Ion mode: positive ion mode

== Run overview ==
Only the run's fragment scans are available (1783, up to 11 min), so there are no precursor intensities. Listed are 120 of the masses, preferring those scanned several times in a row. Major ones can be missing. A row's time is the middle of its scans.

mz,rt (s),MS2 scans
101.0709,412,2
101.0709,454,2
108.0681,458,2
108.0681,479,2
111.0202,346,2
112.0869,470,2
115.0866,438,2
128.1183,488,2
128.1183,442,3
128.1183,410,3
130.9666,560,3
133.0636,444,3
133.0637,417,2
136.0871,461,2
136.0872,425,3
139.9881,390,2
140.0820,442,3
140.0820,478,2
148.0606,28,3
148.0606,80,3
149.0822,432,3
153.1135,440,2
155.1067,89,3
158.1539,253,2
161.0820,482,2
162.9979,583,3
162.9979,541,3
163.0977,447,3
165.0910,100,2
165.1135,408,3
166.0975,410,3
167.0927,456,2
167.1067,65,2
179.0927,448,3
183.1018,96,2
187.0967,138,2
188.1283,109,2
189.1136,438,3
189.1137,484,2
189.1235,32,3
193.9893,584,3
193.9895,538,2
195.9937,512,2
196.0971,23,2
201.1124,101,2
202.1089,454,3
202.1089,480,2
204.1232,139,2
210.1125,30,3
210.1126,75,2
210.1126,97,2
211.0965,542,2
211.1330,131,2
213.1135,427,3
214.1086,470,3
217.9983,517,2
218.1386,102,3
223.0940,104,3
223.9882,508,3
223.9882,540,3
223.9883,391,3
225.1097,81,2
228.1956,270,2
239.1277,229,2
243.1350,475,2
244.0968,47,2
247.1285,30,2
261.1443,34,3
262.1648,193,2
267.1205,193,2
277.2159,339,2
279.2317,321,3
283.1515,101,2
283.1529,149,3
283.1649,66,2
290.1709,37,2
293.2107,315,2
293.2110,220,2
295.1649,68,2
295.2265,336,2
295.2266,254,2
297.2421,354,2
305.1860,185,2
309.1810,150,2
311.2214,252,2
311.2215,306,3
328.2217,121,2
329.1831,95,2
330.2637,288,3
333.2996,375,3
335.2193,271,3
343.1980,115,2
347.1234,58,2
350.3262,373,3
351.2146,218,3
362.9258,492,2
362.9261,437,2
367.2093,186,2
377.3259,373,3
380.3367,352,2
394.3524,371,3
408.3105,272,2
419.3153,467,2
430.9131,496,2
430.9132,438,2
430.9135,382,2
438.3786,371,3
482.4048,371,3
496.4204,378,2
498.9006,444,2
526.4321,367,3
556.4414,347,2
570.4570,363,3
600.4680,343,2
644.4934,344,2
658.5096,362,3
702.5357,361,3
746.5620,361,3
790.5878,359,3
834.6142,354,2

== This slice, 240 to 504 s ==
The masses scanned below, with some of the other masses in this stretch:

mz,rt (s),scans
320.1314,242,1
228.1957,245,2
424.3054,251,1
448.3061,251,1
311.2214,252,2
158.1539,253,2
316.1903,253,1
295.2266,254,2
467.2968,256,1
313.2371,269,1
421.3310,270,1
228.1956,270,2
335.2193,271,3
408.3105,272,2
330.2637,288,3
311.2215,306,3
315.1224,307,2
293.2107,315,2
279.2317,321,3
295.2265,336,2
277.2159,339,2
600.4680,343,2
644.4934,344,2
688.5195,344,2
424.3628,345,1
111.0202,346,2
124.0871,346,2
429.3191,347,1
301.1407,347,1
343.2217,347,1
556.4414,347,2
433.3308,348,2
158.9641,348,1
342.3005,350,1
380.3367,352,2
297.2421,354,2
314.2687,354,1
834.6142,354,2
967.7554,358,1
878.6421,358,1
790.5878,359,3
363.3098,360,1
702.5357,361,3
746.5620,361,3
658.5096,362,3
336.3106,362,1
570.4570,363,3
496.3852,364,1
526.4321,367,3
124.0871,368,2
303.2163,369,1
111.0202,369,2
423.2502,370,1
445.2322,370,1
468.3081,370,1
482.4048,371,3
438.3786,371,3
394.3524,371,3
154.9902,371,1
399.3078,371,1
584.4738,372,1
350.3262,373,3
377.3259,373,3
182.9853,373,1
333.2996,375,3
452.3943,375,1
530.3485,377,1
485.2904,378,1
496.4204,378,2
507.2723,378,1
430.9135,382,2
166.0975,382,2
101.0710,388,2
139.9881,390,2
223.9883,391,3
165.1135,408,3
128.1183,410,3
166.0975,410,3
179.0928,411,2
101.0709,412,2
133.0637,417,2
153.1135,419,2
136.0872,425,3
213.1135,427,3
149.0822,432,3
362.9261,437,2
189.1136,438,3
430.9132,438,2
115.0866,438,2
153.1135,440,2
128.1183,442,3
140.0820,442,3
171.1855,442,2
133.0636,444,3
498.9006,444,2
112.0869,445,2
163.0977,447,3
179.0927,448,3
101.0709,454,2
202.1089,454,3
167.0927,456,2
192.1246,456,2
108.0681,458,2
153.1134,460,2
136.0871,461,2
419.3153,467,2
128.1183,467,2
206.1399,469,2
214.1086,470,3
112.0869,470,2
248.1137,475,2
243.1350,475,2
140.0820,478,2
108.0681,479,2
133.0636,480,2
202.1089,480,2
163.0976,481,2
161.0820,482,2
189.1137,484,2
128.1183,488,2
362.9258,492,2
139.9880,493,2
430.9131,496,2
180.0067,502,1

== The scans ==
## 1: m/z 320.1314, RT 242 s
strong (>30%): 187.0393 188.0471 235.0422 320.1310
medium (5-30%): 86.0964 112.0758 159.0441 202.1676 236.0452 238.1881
Likely formula C17H21NO3S ([M+H]+, ion C17H22NO3S+). Estimated probability 0.92.
Assigned peaks: m/z 320.1310 C17H22NO3S+ (precursor) | m/z 235.0422 C12H11O3S+ (C5H11N lost) | m/z 188.0471 C11H8O3+• | m/z 187.0393 C11H7O3+ (C6H15NS lost) | m/z 159.0441 C10H7O2+ (C7H15NOS lost) | m/z 112.0758 C6H10NO+ | m/z 86.0964 C5H12N+

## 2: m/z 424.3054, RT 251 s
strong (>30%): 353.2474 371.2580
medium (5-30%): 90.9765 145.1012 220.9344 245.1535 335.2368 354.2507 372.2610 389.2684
Likely formula C24H38O5 ([M+NH4]+, ion C24H42NO5+). Estimated probability 0.99. Likely class: Steroids and steroid derivatives.
Assigned peaks: m/z 389.2684 C24H37O4+ (H2O + NH3 lost) | m/z 371.2580 C24H35O3+ (2 H2O + NH3 lost) | m/z 353.2474 C24H33O2+ | m/z 335.2368 C24H31O+ | m/z 145.1012 C11H13+

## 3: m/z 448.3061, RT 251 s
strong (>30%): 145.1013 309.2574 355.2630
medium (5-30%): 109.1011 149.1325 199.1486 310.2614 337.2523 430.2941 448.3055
Composition C26H42NO5+; not identified further. Estimated probability 1.00. Likely class: Steroids and steroid derivatives.
Assigned peaks: m/z 448.3055 C26H42NO5+ (precursor) | m/z 430.2941 C26H40NO4+ (H2O lost) | m/z 355.2630 C24H35O2+ (C2H7NO3 lost) | m/z 337.2523 C24H33O+ | m/z 309.2574 C23H33+ (C3H9NO5 lost) | m/z 199.1486 C15H19+ | m/z 149.1325 C11H17+ | m/z 145.1013 C11H13+ | m/z 109.1011 C8H13+

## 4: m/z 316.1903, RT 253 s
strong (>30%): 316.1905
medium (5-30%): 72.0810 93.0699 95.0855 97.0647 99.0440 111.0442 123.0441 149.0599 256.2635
Ion formula probably C19H26NO3+. Estimated probability 0.83.
Assigned peaks: m/z 316.1905 C19H26NO3+ (precursor) | m/z 149.0599 C9H9O2+ (C10H17NO lost) | m/z 123.0441 C7H7O2+ (C12H19NO lost) | m/z 111.0442 C6H7O2+ | m/z 99.0440 C5H7O2+ | m/z 97.0647 C6H9O+ | m/z 95.0855 C7H11+ | m/z 93.0699 C7H9+ | m/z 72.0810 C4H10N+

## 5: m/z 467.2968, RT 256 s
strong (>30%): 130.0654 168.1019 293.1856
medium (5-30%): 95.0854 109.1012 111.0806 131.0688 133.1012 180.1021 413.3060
Low-mass fragments fit 133.1012 C10H13+, 130.0654 C9H8N+, 111.0806 C7H11O+, 109.1012 C8H13+, 95.0854 C7H11+. Commonly read as 130.0654 (indole methylene), though other structures fit. No formula scored well. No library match.

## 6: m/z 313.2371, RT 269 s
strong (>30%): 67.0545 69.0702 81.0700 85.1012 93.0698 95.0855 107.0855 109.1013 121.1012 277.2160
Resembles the [M+H-H2O]+ spectrum of FA 18:2;O (m/z 279.2319); the precursor differs by +H2O2. That gives C18H33O4+. Probably two hydroxyls across a double bond; the site is not known. The link is tentative.
Assigned peaks: m/z 277.2160 C18H29O2+ (2 H2O lost) | m/z 121.1012 C9H13+ (C9H20O4 lost) | m/z 109.1013 C8H13+ | m/z 107.0855 C8H11+ | m/z 95.0855 C7H11+ | m/z 93.0698 C7H9+ | m/z 81.0700 C6H9+ | m/z 69.0702 C5H9+ | m/z 67.0545 C5H7+

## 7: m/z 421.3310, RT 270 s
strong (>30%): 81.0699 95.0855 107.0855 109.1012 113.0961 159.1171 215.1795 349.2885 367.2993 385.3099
Composition C26H45O4+; not identified further. Estimated probability 1.00. Likely class: Steroids and steroid derivatives.
Assigned peaks: m/z 385.3099 C26H41O2+ (2 H2O lost) | m/z 367.2993 C26H39O+ (3 H2O lost) | m/z 349.2885 C26H37+ | m/z 215.1795 C16H23+ | m/z 159.1171 C12H15+ | m/z 113.0961 C7H13O+ | m/z 109.1012 C8H13+ | m/z 107.0855 C8H11+ | m/z 95.0855 C7H11+ | m/z 81.0699 C6H9+

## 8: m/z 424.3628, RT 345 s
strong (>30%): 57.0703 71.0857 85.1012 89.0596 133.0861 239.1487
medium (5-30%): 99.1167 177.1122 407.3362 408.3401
Tentatively Laureth-5, CCCCCCCCCCCCOCCOCCOCCOCCOCCO or a related isomer (C22H46O6, [M+NH4]+). Estimated probability 0.69. Likely class: Organooxygen compounds.
Assigned peaks: m/z 407.3362 C22H47O6+ (NH3 lost) | m/z 239.1487 C10H23O6+ (C12H27N lost) | m/z 99.1167 C7H15+ | m/z 85.1012 C6H13+ | m/z 71.0857 C5H11+ | m/z 57.0703 C4H9+

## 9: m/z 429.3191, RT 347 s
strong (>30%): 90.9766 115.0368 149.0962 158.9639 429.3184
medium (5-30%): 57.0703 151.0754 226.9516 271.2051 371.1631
Comes out with scan 8, and together they fit one molecule, C22H46O6, as [M+NH4]+ there and [M+Na]+ here. That would make the ion C22H46NaO6+.
Assigned peaks: m/z 429.3184 C22H46NaO6+ (precursor) | m/z 151.0754 C9H11O2+ | m/z 149.0962 C10H13O+ | m/z 115.0368 C3H8NaO3+ | m/z 57.0703 C4H9+

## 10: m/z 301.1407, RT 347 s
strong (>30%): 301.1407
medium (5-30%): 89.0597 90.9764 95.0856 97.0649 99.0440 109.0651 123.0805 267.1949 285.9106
Ion formula probably C16H22NaO4+. Estimated probability 0.81.
Assigned peaks: m/z 301.1407 C16H22NaO4+ (precursor) | m/z 123.0805 C8H11O+ (C8H11NaO3 lost) | m/z 109.0651 C7H9O+ (C9H13NaO3 lost) | m/z 99.0440 C5H7O2+ | m/z 97.0649 C6H9O+ | m/z 95.0856 C7H11+
Candidates for C16H22O4 [M+Na]+, with the chance of each: 7-oxo-7-(4-propan-2-yloxyphenyl)heptanoic acid, CC(C)Oc1ccc(C(=O)CCCCCC(=O)O)cc1, p=16% | CCCCCCOc1ccc(C(=O)CCC(=O)O)cc1, p=11% | 8-(4-ethoxyphenyl)-8-oxooctanoic acid, CCOc1ccc(C(=O)CCCCCCC(=O)O)cc1, p=10% | 7-oxo-7-(4-propoxyphenyl)heptanoic acid, CCCOc1ccc(C(=O)CCCCCC(=O)O)cc1, p=4% | 5-oxo-5-(4-pentoxyphenyl)pentanoic acid, CCCCCOc1ccc(C(=O)CCCC(=O)O)cc1, p=3% | something else, p=56%

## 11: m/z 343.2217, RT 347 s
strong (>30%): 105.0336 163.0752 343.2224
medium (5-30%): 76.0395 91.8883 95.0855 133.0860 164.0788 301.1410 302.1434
Low-mass fragments fit 133.0860 C6H13O3+, 95.0855 C7H11+, 76.0395 C2H6NO2+. Tentative formulas, best first: C17H31N2O5+, score 0.09. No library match.

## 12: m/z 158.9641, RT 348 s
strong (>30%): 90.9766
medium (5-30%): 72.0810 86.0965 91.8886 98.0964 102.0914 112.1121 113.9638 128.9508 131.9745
Reads as salt cluster ion. A better scan would help confirm this. Estimated probability 0.78.

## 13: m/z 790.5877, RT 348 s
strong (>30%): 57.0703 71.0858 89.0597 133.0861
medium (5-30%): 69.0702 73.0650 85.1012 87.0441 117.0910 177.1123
Likely formula C39H80O14 ([M+NH4]+, ion C39H84NO14+). Estimated probability 0.90. Likely class: Organooxygen compounds.
Assigned peaks: m/z 177.1123 C8H17O4+ | m/z 133.0861 C6H13O3+ | m/z 117.0910 C6H13O2+ | m/z 89.0597 C4H9O2+ | m/z 87.0441 C4H7O2+ | m/z 85.1012 C6H13+ | m/z 73.0650 C4H9O+ | m/z 71.0858 C5H11+ | m/z 69.0702 C5H9+ | m/z 57.0703 C4H9+
Candidates for C39H80O14 [M+NH4]+, with the chance of each: CCCCCCCCCCCCCOCCOCCOCCOCCOCCOCCOCCOCCOCCOCCOCCOCCOCCO, p=26% | CC(C)CCCCCCCCCCOCCOCCOCCOCCOCCOCCOCCOCCOCCOCCOCCOCCOCCO, p=5% | something else, p=69%

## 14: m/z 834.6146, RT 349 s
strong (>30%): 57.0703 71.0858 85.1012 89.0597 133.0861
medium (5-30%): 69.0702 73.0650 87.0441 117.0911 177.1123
Likely formula C41H84O15 ([M+NH4]+, ion C41H88NO15+). Estimated probability 0.83. Likely class: Organooxygen compounds.
Assigned peaks: m/z 177.1123 C8H17O4+ | m/z 133.0861 C6H13O3+ | m/z 117.0911 C6H13O2+ | m/z 89.0597 C4H9O2+ | m/z 87.0441 C4H7O2+ | m/z 85.1012 C6H13+ | m/z 73.0650 C4H9O+ | m/z 71.0858 C5H11+ | m/z 69.0702 C5H9+ | m/z 57.0703 C4H9+
Candidates for C41H84O15 [M+NH4]+, with the chance of each: CCCCCCCCCCCCCOCCOCCOCCOCCOCCOCCOCCOCCOCCOCCOCCOCCOCCOCCO, p=28% | CC(C)CCCCCCCCCCOCCOCCOCCOCCOCCOCCOCCOCCOCCOCCOCCOCCOCCOCCO, p=6% | something else, p=66%

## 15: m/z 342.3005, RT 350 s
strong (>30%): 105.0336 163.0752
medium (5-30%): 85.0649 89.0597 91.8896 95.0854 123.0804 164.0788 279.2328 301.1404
Ion formula probably C20H40NO3+.

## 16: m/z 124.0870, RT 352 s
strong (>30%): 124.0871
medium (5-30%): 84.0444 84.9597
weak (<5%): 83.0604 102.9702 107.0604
Ion formula probably C6H10N3+.

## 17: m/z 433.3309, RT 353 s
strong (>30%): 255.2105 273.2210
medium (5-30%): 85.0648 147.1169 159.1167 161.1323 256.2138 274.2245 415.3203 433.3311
Tentatively Barbourgenin, CC1C2C(CC3C4CCC5CC(O)CCC5(C)C4CCC32C)OC12CCC(CO)CO2 or a related isomer (C27H44O4, [M+H]+). Estimated probability 0.50.
Assigned peaks: m/z 433.3311 C27H45O4+ (precursor) | m/z 415.3203 C27H43O3+ (H2O lost) | m/z 273.2210 C19H29O+ (C8H16O3 lost) | m/z 255.2105 C19H27+ (C8H18O4 lost) | m/z 161.1323 C12H17+ | m/z 159.1167 C12H15+ | m/z 147.1169 C11H15+ | m/z 85.0648 C5H9O+

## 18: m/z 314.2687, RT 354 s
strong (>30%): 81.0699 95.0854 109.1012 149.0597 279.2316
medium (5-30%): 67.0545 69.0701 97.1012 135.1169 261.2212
Composition C18H36NO3+; not identified further. Estimated probability 1.00.
Assigned peaks: m/z 279.2316 C18H31O2+ (H2O + NH3 lost) | m/z 261.2212 C18H29O+ (2 H2O + NH3 lost) | m/z 135.1169 C10H15+ | m/z 109.1012 C8H13+ | m/z 97.1012 C7H13+ | m/z 95.0854 C7H11+ | m/z 81.0699 C6H9+ | m/z 69.0701 C5H9+ | m/z 67.0545 C5H7+

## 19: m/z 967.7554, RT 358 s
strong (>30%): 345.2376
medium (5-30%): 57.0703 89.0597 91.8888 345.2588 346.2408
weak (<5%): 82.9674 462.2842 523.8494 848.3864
Low-mass fragments fit 89.0597 C4H9O2+, 57.0703 C4H9+. No formula scored well. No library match.

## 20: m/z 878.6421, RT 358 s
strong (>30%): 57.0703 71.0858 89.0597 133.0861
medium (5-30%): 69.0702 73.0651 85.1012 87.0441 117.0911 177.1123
Tentatively CCCCCCCCCCCCCOCCOCCOCCOCCOCCOCCOCCOCCOCCOCCOCCOCCOCCOCCOCCO or a related isomer (C43H88O16, [M+NH4]+). Estimated probability 0.51.
Assigned peaks: m/z 177.1123 C8H17O4+ | m/z 133.0861 C6H13O3+ | m/z 117.0911 C6H13O2+ | m/z 89.0597 C4H9O2+ | m/z 87.0441 C4H7O2+ | m/z 85.1012 C6H13+ | m/z 73.0651 C4H9O+ | m/z 71.0858 C5H11+ | m/z 69.0702 C5H9+ | m/z 57.0703 C4H9+
Candidates for C43H88O16 [M+NH4]+, with the chance of each: CCCCCCCCCCCCCOCCOCCOCCOCCOCCOCCOCCOCCOCCOCCOCCOCCOCCOCCOCCO, p=28% | CC(C)CCCCCCCCCCOCCOCCOCCOCCOCCOCCOCCOCCOCCOCCOCCOCCOCCOCCOCCO, p=7% | something else, p=65%

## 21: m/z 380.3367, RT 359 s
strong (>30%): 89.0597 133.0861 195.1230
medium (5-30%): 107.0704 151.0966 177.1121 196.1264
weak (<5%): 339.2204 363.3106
Tentatively 3,6,9,12-Tetraoxatetracosan-1-ol, CCCCCCCCCCCCOCCOCCOCCOCCO or a related isomer (C20H42O5, [M+NH4]+). Estimated probability 0.69. Likely class: Organooxygen compounds.
Assigned peaks: m/z 195.1230 C8H19O5+ (C12H27N lost) | m/z 151.0966 C6H15O4+ | m/z 107.0704 C4H11O3+

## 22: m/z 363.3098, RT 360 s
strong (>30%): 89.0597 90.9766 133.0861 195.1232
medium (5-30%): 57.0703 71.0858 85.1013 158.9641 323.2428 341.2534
Likely formula C20H42O5 ([M+H]+, ion C20H43O5+). Estimated probability 0.92. Likely class: Organooxygen compounds.
Assigned peaks: m/z 195.1232 C8H19O5+ (C12H24 lost) | m/z 85.1013 C6H13+ | m/z 71.0858 C5H11+ | m/z 57.0703 C4H9+

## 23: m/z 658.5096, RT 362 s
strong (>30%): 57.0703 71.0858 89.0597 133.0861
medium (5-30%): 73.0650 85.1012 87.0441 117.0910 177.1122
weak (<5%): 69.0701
Tentatively C13-Alcohol-10-ethoxylate, CCCCCCCCCCCCCOCCOCCOCCOCCOCCOCCOCCOCCOCCOCCO or a related isomer (C33H68O11, [M+NH4]+). Estimated probability 0.53. Likely class: Organooxygen compounds.
Assigned peaks: m/z 177.1122 C8H17O4+ | m/z 133.0861 C6H13O3+ | m/z 117.0910 C6H13O2+ | m/z 89.0597 C4H9O2+ | m/z 87.0441 C4H7O2+ | m/z 85.1012 C6H13+ | m/z 73.0650 C4H9O+ | m/z 71.0858 C5H11+ | m/z 69.0701 C5H9+ | m/z 57.0703 C4H9+
Candidates for C33H68O11 [M+NH4]+, with the chance of each: C13-Alcohol-10-ethoxylate, CCCCCCCCCCCCCOCCOCCOCCOCCOCCOCCOCCOCCOCCOCCO, p=38% | CC(C)CCCCCCCCCCOCCOCCOCCOCCOCCOCCOCCOCCOCCOCCO, p=4% | something else, p=58%

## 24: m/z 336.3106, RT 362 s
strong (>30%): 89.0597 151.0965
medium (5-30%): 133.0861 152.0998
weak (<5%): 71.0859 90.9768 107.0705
[M+NH4]+ of C18H38O4; probably Triethylene Glycol Monododecyl Ether, CCCCCCCCCCCCOCCOCCOCCO or a near isomer. Estimated probability 0.78. Likely class: Organooxygen compounds.
Assigned peaks: m/z 151.0965 C6H15O4+ (C12H27N lost) | m/z 107.0705 C4H11O3+

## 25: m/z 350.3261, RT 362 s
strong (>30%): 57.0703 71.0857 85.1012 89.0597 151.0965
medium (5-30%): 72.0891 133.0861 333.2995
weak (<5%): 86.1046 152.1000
Tentatively 2-[2-(2-tridecoxyethoxy)ethoxy]ethanol, CCCCCCCCCCCCCOCCOCCOCCO or a related isomer (C19H40O4, [M+NH4]+). Estimated probability 0.58. Likely class: Organooxygen compounds.
Assigned peaks: m/z 333.2995 C19H41O4+ (NH3 lost) | m/z 151.0965 C6H15O4+ (C13H29N lost) | m/z 85.1012 C6H13+ | m/z 71.0857 C5H11+ | m/z 57.0703 C4H9+

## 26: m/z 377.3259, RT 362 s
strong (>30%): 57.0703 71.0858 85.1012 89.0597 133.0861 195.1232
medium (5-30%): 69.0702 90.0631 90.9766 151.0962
Tentatively 2-[2-[2-(2-tridecoxyethoxy)ethoxy]ethoxy]ethanol, CCCCCCCCCCCCCOCCOCCOCCOCCO or a related isomer (C21H44O5, [M+H]+). Estimated probability 0.57. Likely class: Organooxygen compounds.
Assigned peaks: m/z 195.1232 C8H19O5+ (C13H26 lost) | m/z 151.0962 C6H15O4+ | m/z 85.1012 C6H13+ | m/z 71.0858 C5H11+ | m/z 69.0702 C5H9+ | m/z 57.0703 C4H9+

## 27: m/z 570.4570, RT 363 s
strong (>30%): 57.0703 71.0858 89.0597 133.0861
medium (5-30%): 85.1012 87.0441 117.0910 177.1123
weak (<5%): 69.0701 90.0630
Tentatively CCCCCCCCCCCCCOCCOCCOCCOCCOCCOCCOCCOCCO or a related isomer (C29H60O9, [M+NH4]+). Estimated probability 0.52. Likely class: Organooxygen compounds.
Assigned peaks: m/z 177.1123 C8H17O4+ | m/z 133.0861 C6H13O3+ | m/z 117.0910 C6H13O2+ | m/z 89.0597 C4H9O2+ | m/z 87.0441 C4H7O2+ | m/z 85.1012 C6H13+ | m/z 71.0858 C5H11+ | m/z 69.0701 C5H9+ | m/z 57.0703 C4H9+
Candidates for C29H60O9 [M+NH4]+, with the chance of each: CCCCCCCCCCCCCOCCOCCOCCOCCOCCOCCOCCOCCO, p=41% | CC(C)CCCCCCCCCCOCCOCCOCCOCCOCCOCCOCCOCCO, p=10% | something else, p=49%

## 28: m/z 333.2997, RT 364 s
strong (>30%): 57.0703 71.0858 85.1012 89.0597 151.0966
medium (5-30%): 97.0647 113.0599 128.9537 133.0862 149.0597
Appears at about the same time as scan 25, and the two masses fit one molecule, C19H40O4, as [M+NH4]+ there and [M+H]+ here. Tentatively 2-[2-(2-tridecoxyethoxy)ethoxy]ethanol, CCCCCCCCCCCCCOCCOCCOCCO or a related isomer (C19H40O4, [M+H]+). Estimated probability 0.62. Likely class: Organooxygen compounds.
Assigned peaks: m/z 151.0966 C6H15O4+ (C13H26 lost) | m/z 113.0599 C6H9O2+ | m/z 97.0647 C6H9O+ | m/z 85.1012 C6H13+ | m/z 71.0858 C5H11+ | m/z 57.0703 C4H9+

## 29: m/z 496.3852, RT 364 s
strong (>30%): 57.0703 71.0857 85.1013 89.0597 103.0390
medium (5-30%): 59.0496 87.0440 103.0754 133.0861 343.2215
Tentatively CCCCCCCCCCCCCOCCOCCOCCOCCOCCOCC(=O)O or a related isomer (C25H50O8, [M+NH4]+). Estimated probability 0.57. Likely class: Carboxylic acids and derivatives.
Assigned peaks: m/z 133.0861 C6H13O3+ | m/z 103.0754 C5H11O2+ | m/z 103.0390 C4H7O3+ | m/z 89.0597 C4H9O2+ | m/z 87.0440 C4H7O2+ | m/z 85.1013 C6H13+ | m/z 71.0857 C5H11+ | m/z 59.0496 C3H7O+ | m/z 57.0703 C4H9+

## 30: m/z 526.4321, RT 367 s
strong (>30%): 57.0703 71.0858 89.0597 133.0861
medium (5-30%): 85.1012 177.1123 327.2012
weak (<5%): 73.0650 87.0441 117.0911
Tentatively CCCCCCCCCCCCCOCCOCCOCCOCCOCCOCCOCCO or a related isomer (C27H56O8, [M+NH4]+). Estimated probability 0.69. Likely class: Organooxygen compounds.
Assigned peaks: m/z 327.2012 C14H31O8+ (C13H29N lost) | m/z 117.0911 C6H13O2+ | m/z 87.0441 C4H7O2+ | m/z 85.1012 C6H13+ | m/z 73.0650 C4H9O+ | m/z 71.0858 C5H11+ | m/z 57.0703 C4H9+

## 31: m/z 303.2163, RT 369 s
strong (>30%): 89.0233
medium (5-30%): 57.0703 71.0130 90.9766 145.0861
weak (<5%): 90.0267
Tentatively dibutyl 2-butoxybutanedioate, CCCCOC(=O)CC(OCCCC)C(=O)OCCCC (C16H30O5, [M+H]+). Estimated probability 0.60.
Assigned peaks: m/z 145.0861 C7H13O3+ (C9H18O2 lost) | m/z 89.0233 C3H5O3+ | m/z 71.0130 C3H3O2+ | m/z 57.0703 C4H9+
Candidates for C16H30O5 [M+H]+, with the chance of each: dibutyl 2-butoxybutanedioate, CCCCOC(=O)CC(OCCCC)C(=O)OCCCC, p=60% | bis(2-methylpropyl) 2-(2-methylpropoxy)butanedioate, CC(C)COC(=O)CC(OCC(C)C)C(=O)OCC(C)C, p=9% | something else, p=31%

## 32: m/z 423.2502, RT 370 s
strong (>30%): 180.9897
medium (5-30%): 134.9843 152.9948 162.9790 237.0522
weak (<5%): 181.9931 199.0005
Tentatively dibutyl 2-dibutoxyphosphorylbutanedioate, CCCCOC(=O)CC(C(=O)OCCCC)P(=O)(OCCCC)OCCCC (C20H39O7P, [M+H]+). Estimated probability 0.64. Likely class: Organic phosphonic acids and derivatives.
Assigned peaks: m/z 237.0522 C8H14O6P+ (C12H26O lost) | m/z 180.9897 C4H6O6P+ | m/z 162.9790 C4H4O5P+ | m/z 152.9948 C3H6O5P+ | m/z 134.9843 C3H4O4P+
Candidates for C20H39O7P [M+H]+, with the chance of each: dibutyl 2-dibutoxyphosphorylbutanedioate, CCCCOC(=O)CC(C(=O)OCCCC)P(=O)(OCCCC)OCCCC, p=64% | something else, p=36%

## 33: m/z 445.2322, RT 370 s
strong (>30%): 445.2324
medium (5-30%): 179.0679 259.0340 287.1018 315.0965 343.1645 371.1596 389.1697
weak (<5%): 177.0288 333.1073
Comes out with scan 32, and the two masses fit one molecule, C20H39O7P, as [M+H]+ there and [M+Na]+ here. Tentatively dibutyl 2-dibutoxyphosphorylbutanedioate, CCCCOC(=O)CC(C(=O)OCCCC)P(=O)(OCCCC)OCCCC (C20H39O7P, [M+Na]+). Estimated probability 0.53. Likely class: Organic phosphonic acids and derivatives.
Assigned peaks: m/z 445.2324 C20H39NaO7P+ (precursor) | m/z 389.1697 C16H31NaO7P+ (C4H8 lost) | m/z 371.1596 C16H29NaO6P+ (C4H10O lost) | m/z 343.1645 C15H29NaO5P+ (C5H10O2 lost) | m/z 333.1073 C12H23NaO7P+ (C8H16 lost) | m/z 315.0965 C12H21NaO6P+ (C8H18O lost) | m/z 287.1018 C11H21NaO5P+ (C9H18O2 lost) | m/z 259.0340 C8H13NaO6P+ (C12H26O lost) | m/z 179.0679 C8H12NaO3+ | m/z 177.0288 C4H11NaO4P+
Candidates for C20H39O7P [M+Na]+, with the chance of each: dibutyl 2-dibutoxyphosphorylbutanedioate, CCCCOC(=O)CC(C(=O)OCCCC)P(=O)(OCCCC)OCCCC, p=53% | CC(C)COC(=O)CC(C(=O)OCC(C)C)P(=O)(OCC(C)C)OCC(C)C (in silico), p=6% | something else, p=41%

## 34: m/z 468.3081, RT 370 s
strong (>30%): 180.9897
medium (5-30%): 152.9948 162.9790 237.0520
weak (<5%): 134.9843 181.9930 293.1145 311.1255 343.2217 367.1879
Likely formula C22H43O7P ([M+NH4]+, ion C22H47NO7P+). Estimated probability 0.74.
Assigned peaks: m/z 237.0520 C8H14O6P+ | m/z 180.9897 C4H6O6P+ | m/z 162.9790 C4H4O5P+ | m/z 152.9948 C3H6O5P+

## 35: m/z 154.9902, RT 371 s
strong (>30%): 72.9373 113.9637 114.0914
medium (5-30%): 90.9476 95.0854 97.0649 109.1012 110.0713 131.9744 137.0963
Likely iron adduct ion: FeC4H7N2O+. Estimated probability 0.96.

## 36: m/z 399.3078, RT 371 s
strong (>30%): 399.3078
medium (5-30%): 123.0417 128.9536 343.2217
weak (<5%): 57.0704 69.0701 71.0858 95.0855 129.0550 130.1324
Comes out with scan 26, and the two masses fit one molecule, C21H44O5, as [M+H]+ there and [M+Na]+ here. So this ion is probably C21H44NaO5+.

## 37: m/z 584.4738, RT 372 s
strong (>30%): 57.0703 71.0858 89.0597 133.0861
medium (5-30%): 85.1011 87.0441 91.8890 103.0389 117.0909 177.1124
Tentatively CCCCCCCCCCCCCCOCCOCCOCCOCCOCCOCCOCCOCCO or a related isomer (C30H62O9, [M+NH4]+). Estimated probability 0.58. Likely class: Organooxygen compounds.
Assigned peaks: m/z 177.1124 C8H17O4+ | m/z 133.0861 C6H13O3+ | m/z 117.0909 C6H13O2+ | m/z 103.0389 C4H7O3+ | m/z 89.0597 C4H9O2+ | m/z 87.0441 C4H7O2+ | m/z 85.1011 C6H13+ | m/z 71.0858 C5H11+ | m/z 57.0703 C4H9+

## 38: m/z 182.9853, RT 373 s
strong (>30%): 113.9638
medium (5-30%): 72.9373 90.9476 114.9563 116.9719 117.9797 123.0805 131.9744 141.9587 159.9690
Reads as inorganic or metal-containing ion. Estimated probability 0.80.

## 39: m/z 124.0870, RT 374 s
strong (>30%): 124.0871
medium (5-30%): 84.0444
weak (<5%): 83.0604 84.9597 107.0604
Ion formula probably C6H10N3+.

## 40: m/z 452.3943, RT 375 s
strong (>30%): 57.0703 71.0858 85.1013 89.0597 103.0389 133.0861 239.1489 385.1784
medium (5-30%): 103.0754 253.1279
Tentatively CCCCCCCCCCCCCCOCCOCCOCCOCCOCCO or a related isomer (C24H50O6, [M+NH4]+). Estimated probability 0.57. Likely class: Organooxygen compounds.
Assigned peaks: m/z 239.1489 C10H23O6+ | m/z 103.0754 C5H11O2+ | m/z 103.0389 C4H7O3+ | m/z 85.1013 C6H13+ | m/z 71.0858 C5H11+ | m/z 57.0703 C4H9+

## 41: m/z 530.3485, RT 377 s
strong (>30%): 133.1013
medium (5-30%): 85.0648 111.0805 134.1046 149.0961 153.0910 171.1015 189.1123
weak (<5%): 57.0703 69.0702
Likely formula C31H44O6 ([M+NH4]+, ion C31H48NO6+). Estimated probability 0.89. Likely class: Benzene and substituted derivatives.
Assigned peaks: m/z 189.1123 C9H17O4+ | m/z 171.1015 C9H15O3+ | m/z 153.0910 C9H13O2+ | m/z 149.0961 C10H13O+ | m/z 133.1013 C10H13+ | m/z 111.0805 C7H11O+ | m/z 85.0648 C5H9O+ | m/z 69.0702 C5H9+ | m/z 57.0703 C4H9+

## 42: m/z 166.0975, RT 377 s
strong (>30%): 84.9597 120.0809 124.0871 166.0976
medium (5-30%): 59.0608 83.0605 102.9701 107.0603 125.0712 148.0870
Likely formula C8H11N3O ([M+H]+, ion C8H12N3O+).

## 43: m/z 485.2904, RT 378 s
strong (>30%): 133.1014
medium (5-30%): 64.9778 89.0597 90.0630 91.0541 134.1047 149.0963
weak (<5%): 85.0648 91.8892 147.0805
Likely CCCc1ccc(C2OC(C(O)CO)C3OC(c4ccc(CCC)cc4)OC(CCC)C3O2)cc1 (C29H40O6, [M+H]+). Estimated probability 0.71. Likely class: Benzene and substituted derivatives.
Assigned peaks: m/z 149.0963 C10H13O+ | m/z 147.0805 C10H11O+ | m/z 133.1014 C10H13+ | m/z 91.0541 C7H7+ benzyl/tropylium | m/z 85.0648 C5H9O+
Candidates for C29H40O6 [M+H]+, with the chance of each: CCCc1ccc(C2OC(C(O)CO)C3OC(c4ccc(CCC)cc4)OC(CCC)C3O2)cc1, p=71% | something else, p=29%

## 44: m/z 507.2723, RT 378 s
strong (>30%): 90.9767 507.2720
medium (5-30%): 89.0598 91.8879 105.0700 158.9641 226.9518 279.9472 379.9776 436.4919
Comes out with scan 43, and the two masses fit one molecule, C29H40O6, as [M+H]+ there and [M+Na]+ here. The ion is then C29H40NaO6+.

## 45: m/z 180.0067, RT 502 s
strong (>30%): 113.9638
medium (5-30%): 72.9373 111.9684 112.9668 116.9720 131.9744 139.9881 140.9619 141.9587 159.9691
Reads as inorganic or metal-containing ion. Estimated probability 0.80.

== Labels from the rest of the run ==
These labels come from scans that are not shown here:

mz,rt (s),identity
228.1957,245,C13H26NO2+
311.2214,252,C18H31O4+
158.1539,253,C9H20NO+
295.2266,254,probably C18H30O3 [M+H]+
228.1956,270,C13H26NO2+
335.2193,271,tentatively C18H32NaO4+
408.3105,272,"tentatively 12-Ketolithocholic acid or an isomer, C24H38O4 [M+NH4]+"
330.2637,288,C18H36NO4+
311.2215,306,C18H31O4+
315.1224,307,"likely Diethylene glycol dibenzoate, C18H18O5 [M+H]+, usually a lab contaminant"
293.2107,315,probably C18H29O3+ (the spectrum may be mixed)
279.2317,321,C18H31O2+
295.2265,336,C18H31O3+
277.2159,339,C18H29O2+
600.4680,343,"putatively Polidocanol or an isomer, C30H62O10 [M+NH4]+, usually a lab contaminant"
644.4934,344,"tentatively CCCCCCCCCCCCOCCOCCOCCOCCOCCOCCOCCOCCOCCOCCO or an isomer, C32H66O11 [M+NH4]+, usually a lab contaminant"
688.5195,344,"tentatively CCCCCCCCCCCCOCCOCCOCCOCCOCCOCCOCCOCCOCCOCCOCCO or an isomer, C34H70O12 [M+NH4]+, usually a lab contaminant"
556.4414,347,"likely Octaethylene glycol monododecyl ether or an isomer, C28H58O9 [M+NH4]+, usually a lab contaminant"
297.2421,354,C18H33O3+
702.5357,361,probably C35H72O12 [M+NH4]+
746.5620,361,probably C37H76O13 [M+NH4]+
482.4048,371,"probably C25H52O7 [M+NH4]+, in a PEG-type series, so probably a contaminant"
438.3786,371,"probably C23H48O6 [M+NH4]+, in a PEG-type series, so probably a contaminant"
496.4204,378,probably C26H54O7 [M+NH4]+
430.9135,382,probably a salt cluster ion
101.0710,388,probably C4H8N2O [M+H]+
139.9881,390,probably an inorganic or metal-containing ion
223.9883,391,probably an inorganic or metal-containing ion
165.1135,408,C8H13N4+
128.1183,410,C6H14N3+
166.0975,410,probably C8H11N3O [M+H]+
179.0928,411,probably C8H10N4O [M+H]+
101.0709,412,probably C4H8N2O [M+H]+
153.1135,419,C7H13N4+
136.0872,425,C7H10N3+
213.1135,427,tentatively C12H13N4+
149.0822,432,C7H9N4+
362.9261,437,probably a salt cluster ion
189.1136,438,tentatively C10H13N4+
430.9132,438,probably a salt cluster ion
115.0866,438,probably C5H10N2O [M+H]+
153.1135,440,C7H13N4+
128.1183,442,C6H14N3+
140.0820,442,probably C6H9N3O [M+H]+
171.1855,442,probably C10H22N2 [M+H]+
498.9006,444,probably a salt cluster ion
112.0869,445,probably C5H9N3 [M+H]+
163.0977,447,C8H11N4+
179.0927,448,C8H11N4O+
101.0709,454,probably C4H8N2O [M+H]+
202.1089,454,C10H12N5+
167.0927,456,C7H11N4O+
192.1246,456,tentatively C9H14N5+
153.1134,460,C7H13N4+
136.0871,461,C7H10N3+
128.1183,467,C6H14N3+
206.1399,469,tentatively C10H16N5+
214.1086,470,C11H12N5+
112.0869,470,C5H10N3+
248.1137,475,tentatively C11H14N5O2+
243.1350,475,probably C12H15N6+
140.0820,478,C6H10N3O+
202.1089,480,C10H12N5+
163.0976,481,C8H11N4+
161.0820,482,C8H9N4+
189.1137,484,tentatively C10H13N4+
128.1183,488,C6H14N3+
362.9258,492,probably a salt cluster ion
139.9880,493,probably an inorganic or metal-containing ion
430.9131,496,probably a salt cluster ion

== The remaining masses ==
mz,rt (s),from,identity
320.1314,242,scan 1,probably C17H21NO3S [M+H]+
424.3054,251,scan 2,probably C24H38O5 [M+NH4]+
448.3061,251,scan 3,C26H42NO5+
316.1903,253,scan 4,tentatively C19H26NO3+
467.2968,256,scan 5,unknown
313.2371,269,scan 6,C18H33O4+
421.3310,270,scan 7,C26H45O4+
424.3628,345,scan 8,"tentatively Laureth-5 or an isomer, C22H46O6 [M+NH4]+, usually a lab contaminant"
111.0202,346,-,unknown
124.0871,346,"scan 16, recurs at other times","tentatively C6H10N3+ (perhaps background, or a peak's tail)"
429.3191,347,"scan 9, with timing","probably [M+Na]+ of the molecule that gives 424.3628 (tentatively Laureth-5 or an isomer), usually a lab contaminant"
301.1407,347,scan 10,tentatively C16H22NaO4+
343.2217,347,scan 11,unknown
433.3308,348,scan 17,"tentatively Barbourgenin or an isomer, C27H44O4 [M+H]+"
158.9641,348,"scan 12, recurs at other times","probably a salt cluster ion (perhaps background, or a peak's tail)"
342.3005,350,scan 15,tentatively C20H40NO3+
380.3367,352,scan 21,"tentatively 3,6,9,12-Tetraoxatetracosan-1-ol or an isomer, C20H42O5 [M+NH4]+, usually a lab contaminant"
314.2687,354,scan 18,C18H36NO3+
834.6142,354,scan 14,probably C41H84O15 [M+NH4]+
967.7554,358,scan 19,unknown
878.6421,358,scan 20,"tentatively CCCCCCCCCCCCCOCCOCCOCCOCCOCCOCCOCCOCCOCCOCCOCCOCCOCCOCCOCCO or an isomer, C43H88O16 [M+NH4]+, usually a lab contaminant"
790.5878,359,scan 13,probably C39H80O14 [M+NH4]+
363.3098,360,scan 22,probably C20H42O5 [M+H]+
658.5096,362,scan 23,"tentatively C13-Alcohol-10-ethoxylate or an isomer, C33H68O11 [M+NH4]+, usually a lab contaminant"
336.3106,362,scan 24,"likely Triethylene Glycol Monododecyl Ether or an isomer, C18H38O4 [M+NH4]+, usually a lab contaminant"
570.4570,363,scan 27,"tentatively CCCCCCCCCCCCCOCCOCCOCCOCCOCCOCCOCCOCCO or an isomer, C29H60O9 [M+NH4]+, usually a lab contaminant"
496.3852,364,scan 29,"tentatively CCCCCCCCCCCCCOCCOCCOCCOCCOCCOCC(=O)O or an isomer, C25H50O8 [M+NH4]+, usually a lab contaminant"
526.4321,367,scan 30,"tentatively CCCCCCCCCCCCCOCCOCCOCCOCCOCCOCCOCCO or an isomer, C27H56O8 [M+NH4]+, usually a lab contaminant"
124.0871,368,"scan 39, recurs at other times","tentatively C6H10N3+ (perhaps background, or a peak's tail)"
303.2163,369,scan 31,"tentatively dibutyl 2-butoxybutanedioate, C16H30O5 [M+H]+, usually a lab contaminant"
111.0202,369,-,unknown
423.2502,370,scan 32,"tentatively dibutyl 2-dibutoxyphosphorylbutanedioate, C20H39O7P [M+H]+, usually a lab contaminant"
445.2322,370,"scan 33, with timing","probably [M+Na]+ of the molecule that gives 423.2502 (tentatively dibutyl 2-dibutoxyphosphorylbutanedioate), usually a lab contaminant"
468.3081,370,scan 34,probably C22H43O7P [M+NH4]+
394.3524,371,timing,"probably [M+NH4]+ of the molecule that gives 377.3259 (C21H44O5), usually a lab contaminant"
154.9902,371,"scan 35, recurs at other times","probably an iron adduct ion (perhaps background, or a peak's tail)"
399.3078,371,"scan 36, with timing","probably [M+Na]+ of the molecule that gives 377.3259 (C21H44O5), usually a lab contaminant"
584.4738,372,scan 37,"tentatively CCCCCCCCCCCCCCOCCOCCOCCOCCOCCOCCOCCOCCO or an isomer, C30H62O9 [M+NH4]+, usually a lab contaminant"
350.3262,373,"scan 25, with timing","probably [M+NH4]+ of the molecule that gives 333.2996 (tentatively 2-[2-(2-tridecoxyethoxy)ethoxy]ethanol or an isomer), usually a lab contaminant"
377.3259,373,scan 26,"tentatively 2-[2-[2-(2-tridecoxyethoxy)ethoxy]ethoxy]ethanol or an isomer, C21H44O5 [M+H]+, usually a lab contaminant"
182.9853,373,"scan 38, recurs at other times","probably an inorganic or metal-containing ion (perhaps background, or a peak's tail)"
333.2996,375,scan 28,"tentatively 2-[2-(2-tridecoxyethoxy)ethoxy]ethanol or an isomer, C19H40O4 [M+H]+, usually a lab contaminant"
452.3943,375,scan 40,"tentatively CCCCCCCCCCCCCCOCCOCCOCCOCCOCCO or an isomer, C24H50O6 [M+NH4]+, usually a lab contaminant"
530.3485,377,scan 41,probably C31H44O6 [M+NH4]+
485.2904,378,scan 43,"likely CCCc1ccc(C2OC(C(O)CO)C3OC(c4ccc(CCC)cc4)OC(CCC)C3O2)cc1, C29H40O6 [M+H]+"
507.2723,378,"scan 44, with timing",probably [M+Na]+ of the molecule that gives 485.2904 (C29H40O6)
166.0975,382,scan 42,probably C8H11N3O [M+H]+
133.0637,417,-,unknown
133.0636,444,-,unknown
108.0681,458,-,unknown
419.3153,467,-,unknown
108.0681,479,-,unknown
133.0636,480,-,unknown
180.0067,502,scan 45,probably an inorganic or metal-containing ion

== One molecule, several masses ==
- At 345 s, 2 masses probably come from one molecule, tentatively Laureth-5 or an isomer (C22H46O6), usually a lab contaminant: 424.3628 [M+NH4]+ and 429.3191 [M+Na]+.
- At 370 s, 2 masses probably come from one molecule, tentatively dibutyl 2-dibutoxyphosphorylbutanedioate (C20H39O7P), usually a lab contaminant: 423.2502 [M+H]+ and 445.2322 [M+Na]+.
- At 373 s, 3 masses probably come from one molecule, tentatively 2-[2-[2-(2-tridecoxyethoxy)ethoxy]ethoxy]ethanol or an isomer (C21H44O5), usually a lab contaminant: 377.3259 [M+H]+, 399.3078 [M+Na]+ and 394.3524 [M+NH4]+.
- At 375 s, 2 masses probably come from one molecule, tentatively 2-[2-(2-tridecoxyethoxy)ethoxy]ethanol or an isomer (C19H40O4), usually a lab contaminant: 333.2996 [M+H]+ and 350.3262 [M+NH4]+.
- At 378 s, 2 masses probably come from one molecule, likely CCCc1ccc(C2OC(C(O)CO)C3OC(c4ccc(CCC)cc4)OC(CCC)C3O2)cc1 (C29H40O6): 485.2904 [M+H]+ and 507.2723 [M+Na]+.